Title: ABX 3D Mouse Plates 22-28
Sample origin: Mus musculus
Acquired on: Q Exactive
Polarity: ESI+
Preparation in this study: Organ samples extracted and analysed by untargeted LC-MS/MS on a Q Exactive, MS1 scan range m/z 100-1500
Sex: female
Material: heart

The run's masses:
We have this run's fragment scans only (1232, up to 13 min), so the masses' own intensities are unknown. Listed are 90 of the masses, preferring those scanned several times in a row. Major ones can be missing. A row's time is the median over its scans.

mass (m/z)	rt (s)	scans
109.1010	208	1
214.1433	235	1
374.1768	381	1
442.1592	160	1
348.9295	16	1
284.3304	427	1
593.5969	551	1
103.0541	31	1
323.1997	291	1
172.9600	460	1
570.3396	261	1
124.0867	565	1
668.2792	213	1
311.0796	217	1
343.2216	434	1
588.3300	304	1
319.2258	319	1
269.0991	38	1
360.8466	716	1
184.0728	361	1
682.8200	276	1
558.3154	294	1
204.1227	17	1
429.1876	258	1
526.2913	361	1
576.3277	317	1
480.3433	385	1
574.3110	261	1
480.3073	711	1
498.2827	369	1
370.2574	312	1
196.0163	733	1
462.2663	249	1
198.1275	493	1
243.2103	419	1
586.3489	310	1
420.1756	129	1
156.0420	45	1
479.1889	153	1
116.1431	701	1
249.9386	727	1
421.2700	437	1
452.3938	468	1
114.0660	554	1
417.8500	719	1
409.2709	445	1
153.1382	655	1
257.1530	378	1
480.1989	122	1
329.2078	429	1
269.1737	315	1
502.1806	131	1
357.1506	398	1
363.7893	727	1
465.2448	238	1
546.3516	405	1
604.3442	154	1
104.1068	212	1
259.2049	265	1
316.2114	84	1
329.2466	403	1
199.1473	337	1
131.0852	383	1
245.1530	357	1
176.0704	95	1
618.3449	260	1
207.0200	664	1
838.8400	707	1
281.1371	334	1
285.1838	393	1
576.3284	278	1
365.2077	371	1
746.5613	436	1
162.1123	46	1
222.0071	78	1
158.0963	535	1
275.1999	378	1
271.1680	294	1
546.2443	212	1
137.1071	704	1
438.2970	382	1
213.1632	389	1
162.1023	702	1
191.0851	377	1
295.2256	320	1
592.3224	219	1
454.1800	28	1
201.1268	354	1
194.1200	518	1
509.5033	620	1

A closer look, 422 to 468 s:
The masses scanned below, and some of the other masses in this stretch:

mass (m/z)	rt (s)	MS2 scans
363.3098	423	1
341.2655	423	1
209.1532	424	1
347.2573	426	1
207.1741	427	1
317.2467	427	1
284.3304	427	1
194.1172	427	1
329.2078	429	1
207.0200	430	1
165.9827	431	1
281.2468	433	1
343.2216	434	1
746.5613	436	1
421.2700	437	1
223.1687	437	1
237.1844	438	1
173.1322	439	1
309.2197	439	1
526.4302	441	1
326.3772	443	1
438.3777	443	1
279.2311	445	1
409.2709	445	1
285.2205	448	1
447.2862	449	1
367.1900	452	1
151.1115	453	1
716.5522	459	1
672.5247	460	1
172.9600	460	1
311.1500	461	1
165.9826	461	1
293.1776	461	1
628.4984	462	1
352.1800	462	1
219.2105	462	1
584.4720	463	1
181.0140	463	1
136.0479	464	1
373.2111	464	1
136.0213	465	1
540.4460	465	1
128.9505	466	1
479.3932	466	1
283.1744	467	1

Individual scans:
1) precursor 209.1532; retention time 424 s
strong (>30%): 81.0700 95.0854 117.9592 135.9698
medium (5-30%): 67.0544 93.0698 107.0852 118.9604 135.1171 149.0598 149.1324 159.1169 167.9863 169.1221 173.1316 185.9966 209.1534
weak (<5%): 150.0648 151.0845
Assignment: Best ion formula, uncertain: C13H21O2+. Estimated probability 0.76.
Peaks: 67.0544 = C5H7+ | 81.0700 = C6H9+ | 93.0698 = C7H9+ | 95.0854 = C7H11+ | 107.0852 = C8H11+ | 135.1171 = C10H15+ | 149.1324 = C11H17+ | 159.1169 = C12H15+ | 169.1221 = C10H17O2+ | 173.1316 = C13H17+ | 209.1534 = C13H21O2+ precursor

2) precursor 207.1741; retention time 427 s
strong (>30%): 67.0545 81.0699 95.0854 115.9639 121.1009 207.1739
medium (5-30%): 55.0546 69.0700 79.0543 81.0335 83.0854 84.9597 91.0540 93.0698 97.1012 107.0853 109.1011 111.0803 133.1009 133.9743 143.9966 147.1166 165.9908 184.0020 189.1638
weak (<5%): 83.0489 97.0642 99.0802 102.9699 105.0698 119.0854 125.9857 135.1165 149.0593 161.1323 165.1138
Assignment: Composition C14H23O+; not identified further. Estimated probability 1.00.
Peaks: 55.0546 = C4H7+ | 67.0545 = C5H7+ | 69.0700 = C5H9+ | 79.0543 = C6H7+ | 81.0335 = C5H5O+ | 81.0699 = C6H9+ | 83.0854 = C6H11+ | 91.0540 = C7H7+ | 93.0698 = C7H9+ | 95.0854 = C7H11+ | 97.1012 = C7H13+ | 107.0853 = C8H11+ | 109.1011 = C8H13+ | 111.0803 = C7H11O+ | 121.1009 = C9H13+ | 133.1009 = C10H13+ | 147.1166 = C11H15+ | 189.1638 = C14H21+ | 207.1739 = C14H23O+ precursor

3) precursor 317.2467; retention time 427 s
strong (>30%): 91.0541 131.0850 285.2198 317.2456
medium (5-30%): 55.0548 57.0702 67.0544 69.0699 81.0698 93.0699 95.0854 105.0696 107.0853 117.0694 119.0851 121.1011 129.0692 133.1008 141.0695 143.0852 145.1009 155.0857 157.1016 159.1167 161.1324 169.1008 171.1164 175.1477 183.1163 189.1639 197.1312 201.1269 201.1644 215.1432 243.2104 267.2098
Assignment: Composition C21H33O2+; not identified further. Estimated probability 1.00.
Peaks: 55.0548 = C4H7+ | 57.0702 = C4H9+ | 67.0544 = C5H7+ | 69.0699 = C5H9+ | 81.0698 = C6H9+ | 91.0541 = C7H7+ | 93.0699 = C7H9+ | 95.0854 = C7H11+ | 105.0696 = C8H9+ | 107.0853 = C8H11+ | 117.0694 = C9H9+ | 119.0851 = C9H11+ | 121.1011 = C9H13+ | 129.0692 = C10H9+ | 131.0850 = C10H11+ | 133.1008 = C10H13+ | 141.0695 = C11H9+ | 143.0852 = C11H11+ | 145.1009 = C11H13+ | 155.0857 = C12H11+ | 157.1016 = C12H13+ | 159.1167 = C12H15+ | 161.1324 = C12H17+ | 169.1008 = C13H13+ | 171.1164 = C13H15+ | 175.1477 = C13H19+ | 189.1639 = C14H21+ | 201.1269 = C14H17O+ | 201.1644 = C15H21+ | 215.1432 = C15H19O+ | 243.2104 = C18H27+ | 267.2098 = C20H27+ | 285.2198 = C20H29O+ | 317.2456 = C21H33O2+ precursor

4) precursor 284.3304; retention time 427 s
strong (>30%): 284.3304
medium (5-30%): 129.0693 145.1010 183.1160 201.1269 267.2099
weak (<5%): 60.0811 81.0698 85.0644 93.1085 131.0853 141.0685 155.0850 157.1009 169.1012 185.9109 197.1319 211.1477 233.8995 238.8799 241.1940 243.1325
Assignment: Composition C19H42N+; not identified further. This scan alone may not settle the call.

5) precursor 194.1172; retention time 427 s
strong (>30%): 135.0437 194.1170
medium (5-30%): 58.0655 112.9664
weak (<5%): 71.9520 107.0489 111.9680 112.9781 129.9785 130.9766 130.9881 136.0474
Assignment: Composition C11H16NO2+; not identified further. This scan alone may not settle the call. Estimated probability 0.97.
Ranked candidates for C11H16NO2 [M]+: (4-carboxyphenyl)methyl-trimethylazanium, C[N+](C)(C)Cc1ccc(C(=O)O)cc1 47% | none of these 53%
Peaks: 58.0655 = C3H8N+ | 135.0437 = C8H7O2+ | 194.1170 = C11H16NO2+ precursor

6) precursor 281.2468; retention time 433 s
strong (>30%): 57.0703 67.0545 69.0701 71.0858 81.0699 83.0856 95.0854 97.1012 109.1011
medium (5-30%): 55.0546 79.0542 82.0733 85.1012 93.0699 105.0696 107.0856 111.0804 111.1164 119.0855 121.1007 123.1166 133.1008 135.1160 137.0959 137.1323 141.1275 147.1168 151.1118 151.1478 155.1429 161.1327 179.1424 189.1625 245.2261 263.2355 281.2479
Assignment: Composition C18H33O2+; not identified further. Estimated probability 1.00. Likely class: Fatty Acyls.
Peaks: 55.0546 = C4H7+ | 57.0703 = C4H9+ | 67.0545 = C5H7+ | 69.0701 = C5H9+ | 71.0858 = C5H11+ | 79.0542 = C6H7+ | 81.0699 = C6H9+ | 83.0856 = C6H11+ | 85.1012 = C6H13+ | 93.0699 = C7H9+ | 95.0854 = C7H11+ | 97.1012 = C7H13+ | 105.0696 = C8H9+ | 107.0856 = C8H11+ | 109.1011 = C8H13+ | 111.0804 = C7H11O+ | 111.1164 = C8H15+ | 119.0855 = C9H11+ | 121.1007 = C9H13+ | 123.1166 = C9H15+ | 133.1008 = C10H13+ | 135.1160 = C10H15+ | 137.0959 = C9H13O+ | 137.1323 = C10H17+ | 141.1275 = C9H17O+ | 147.1168 = C11H15+ | 151.1118 = C10H15O+ | 151.1478 = C11H19+ | 155.1429 = C10H19O+ | 179.1424 = C12H19O+ | 245.2261 = C18H29+ | 263.2355 = C18H31O+ | 281.2479 = C18H33O2+ precursor

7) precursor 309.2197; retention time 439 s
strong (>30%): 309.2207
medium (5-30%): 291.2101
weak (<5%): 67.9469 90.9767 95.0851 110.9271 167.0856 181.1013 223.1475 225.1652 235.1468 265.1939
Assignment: Precursor ion composition C22H29O+; no structure assigned.
Peaks: 95.0851 = C7H11+ | 167.0856 = C13H11+ | 181.1013 = C14H13+ | 223.1475 = C17H19+ | 235.1468 = C18H19+ | 265.1939 = C20H25+ | 291.2101 = C22H27+ | 309.2207 = C22H29O+ precursor

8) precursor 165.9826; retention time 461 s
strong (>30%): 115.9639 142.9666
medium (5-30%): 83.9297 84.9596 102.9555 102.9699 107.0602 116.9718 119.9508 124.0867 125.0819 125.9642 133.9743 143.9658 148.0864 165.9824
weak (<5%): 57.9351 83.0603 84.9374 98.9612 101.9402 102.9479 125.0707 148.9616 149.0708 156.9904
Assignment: Reads as inorganic or metal-containing ion. Estimated probability 0.80.

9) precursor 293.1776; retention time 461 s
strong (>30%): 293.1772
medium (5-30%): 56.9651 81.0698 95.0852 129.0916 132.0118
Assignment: Reads as inorganic or metal-containing ion. This scan alone may not settle the call. Estimated probability 0.78.

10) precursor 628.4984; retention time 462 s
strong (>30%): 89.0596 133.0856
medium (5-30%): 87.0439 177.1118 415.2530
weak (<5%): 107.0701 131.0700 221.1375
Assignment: Tentatively CCCCCCCCCCCCCCOCCOCCOCCOCCOCCOCCOCCOCCOCCO or a related isomer (C32H66O10, [M+NH4]+). Estimated probability 0.66. Likely class: Organooxygen compounds.
Peaks: 87.0439 = C4H7O2+ | 89.0596 = C4H9O2+ | 133.0856 = C6H13O3+ | 177.1118 = C8H17O4+ | 415.2530 = C18H39O10+

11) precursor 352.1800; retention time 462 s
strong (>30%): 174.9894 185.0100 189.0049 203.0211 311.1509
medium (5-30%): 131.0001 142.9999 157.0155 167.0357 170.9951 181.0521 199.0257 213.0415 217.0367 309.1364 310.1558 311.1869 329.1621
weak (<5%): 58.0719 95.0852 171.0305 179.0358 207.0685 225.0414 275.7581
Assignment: Reads as metal adduct ion. Estimated probability 0.76.

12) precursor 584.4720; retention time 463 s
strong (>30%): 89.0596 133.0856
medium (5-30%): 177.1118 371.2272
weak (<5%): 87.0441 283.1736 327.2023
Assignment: Tentatively CCCCCCCCCCCCCCOCCOCCOCCOCCOCCOCCOCCOCCO or a related isomer (C30H62O9, [M+NH4]+). Estimated probability 0.60.
Peaks: 87.0441 = C4H7O2+ | 89.0596 = C4H9O2+ | 133.0856 = C6H13O3+ | 177.1118 = C8H17O4+ | 371.2272 = C16H35O9+

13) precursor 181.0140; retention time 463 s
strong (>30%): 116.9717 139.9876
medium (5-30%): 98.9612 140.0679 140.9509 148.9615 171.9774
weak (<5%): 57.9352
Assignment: Reads as inorganic or metal-containing ion. Estimated probability 0.80.

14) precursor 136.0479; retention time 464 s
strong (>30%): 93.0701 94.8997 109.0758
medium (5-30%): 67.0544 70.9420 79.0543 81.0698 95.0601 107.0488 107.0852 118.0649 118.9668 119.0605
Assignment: Small ions: 81.0698 C6H9+, 67.0544 C5H7+. No confident formula. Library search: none.

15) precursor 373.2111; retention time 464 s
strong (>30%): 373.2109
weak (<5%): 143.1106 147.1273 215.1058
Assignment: Best ion formula, uncertain: C21H29N2O4+.

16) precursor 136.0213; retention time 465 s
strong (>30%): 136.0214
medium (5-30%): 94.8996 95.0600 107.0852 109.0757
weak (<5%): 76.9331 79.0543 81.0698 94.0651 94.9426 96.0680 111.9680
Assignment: Reads as inorganic or metal-containing ion. This scan alone may not settle the call. Estimated probability 0.78.

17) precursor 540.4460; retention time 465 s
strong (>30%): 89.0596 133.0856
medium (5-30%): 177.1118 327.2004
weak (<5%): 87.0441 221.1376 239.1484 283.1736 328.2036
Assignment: Tentatively CCCCCCCCCCCCCCOCCOCCOCCOCCOCCOCCOCCO or a related isomer (C28H58O8, [M+NH4]+). Estimated probability 0.61. Likely class: Organooxygen compounds.
Peaks: 327.2004 = C14H31O8+

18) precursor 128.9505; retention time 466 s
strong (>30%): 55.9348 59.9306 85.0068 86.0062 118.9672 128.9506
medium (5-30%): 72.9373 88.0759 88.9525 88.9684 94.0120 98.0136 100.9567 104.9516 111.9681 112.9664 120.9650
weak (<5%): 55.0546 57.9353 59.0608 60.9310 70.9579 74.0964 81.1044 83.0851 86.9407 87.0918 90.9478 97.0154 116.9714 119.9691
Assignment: Reads as inorganic or metal-containing ion. Estimated probability 0.80.

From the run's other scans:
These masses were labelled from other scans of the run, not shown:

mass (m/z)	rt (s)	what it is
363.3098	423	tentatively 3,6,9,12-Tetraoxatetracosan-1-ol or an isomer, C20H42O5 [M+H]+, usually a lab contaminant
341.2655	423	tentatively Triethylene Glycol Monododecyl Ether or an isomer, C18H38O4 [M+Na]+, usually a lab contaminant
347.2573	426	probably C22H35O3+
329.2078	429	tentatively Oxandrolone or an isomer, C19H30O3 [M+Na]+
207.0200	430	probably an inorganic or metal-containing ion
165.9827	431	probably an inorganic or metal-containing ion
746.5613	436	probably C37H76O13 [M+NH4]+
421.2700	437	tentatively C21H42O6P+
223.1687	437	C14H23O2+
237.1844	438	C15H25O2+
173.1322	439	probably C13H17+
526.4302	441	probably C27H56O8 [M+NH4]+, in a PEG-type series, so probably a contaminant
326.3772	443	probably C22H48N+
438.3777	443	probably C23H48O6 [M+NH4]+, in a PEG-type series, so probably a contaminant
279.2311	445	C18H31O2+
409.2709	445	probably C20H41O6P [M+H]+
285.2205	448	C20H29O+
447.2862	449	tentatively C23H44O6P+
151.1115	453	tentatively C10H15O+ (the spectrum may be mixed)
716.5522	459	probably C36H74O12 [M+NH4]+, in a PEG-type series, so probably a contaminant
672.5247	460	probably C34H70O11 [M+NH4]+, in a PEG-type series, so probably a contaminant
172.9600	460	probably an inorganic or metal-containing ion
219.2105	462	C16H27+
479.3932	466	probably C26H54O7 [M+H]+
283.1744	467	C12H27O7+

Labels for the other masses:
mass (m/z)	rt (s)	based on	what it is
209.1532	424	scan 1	tentatively C13H21O2+
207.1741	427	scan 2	C14H23O+
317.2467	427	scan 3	C21H33O2+
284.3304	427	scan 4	probably C19H42N+
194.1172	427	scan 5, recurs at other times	probably C11H16NO2+ (perhaps background, or a peak's tail)
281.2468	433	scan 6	C18H33O2+
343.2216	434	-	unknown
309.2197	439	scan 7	C22H29O+
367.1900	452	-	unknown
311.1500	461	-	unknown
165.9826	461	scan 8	probably an inorganic or metal-containing ion
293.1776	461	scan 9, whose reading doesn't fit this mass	unknown
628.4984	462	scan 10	tentatively CCCCCCCCCCCCCCOCCOCCOCCOCCOCCOCCOCCOCCOCCO or an isomer, C32H66O10 [M+NH4]+, usually a lab contaminant
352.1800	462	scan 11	probably a metal adduct ion
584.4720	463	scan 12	tentatively CCCCCCCCCCCCCCOCCOCCOCCOCCOCCOCCOCCOCCO or an isomer, C30H62O9 [M+NH4]+, usually a lab contaminant
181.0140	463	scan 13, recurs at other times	probably an inorganic or metal-containing ion (perhaps background, or a peak's tail)
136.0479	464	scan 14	unknown
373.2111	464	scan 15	tentatively C21H29N2O4+
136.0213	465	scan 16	probably an inorganic or metal-containing ion
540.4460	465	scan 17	tentatively CCCCCCCCCCCCCCOCCOCCOCCOCCOCCOCCOCCO or an isomer, C28H58O8 [M+NH4]+, usually a lab contaminant
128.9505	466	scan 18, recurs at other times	probably an inorganic or metal-containing ion (perhaps background, or a peak's tail)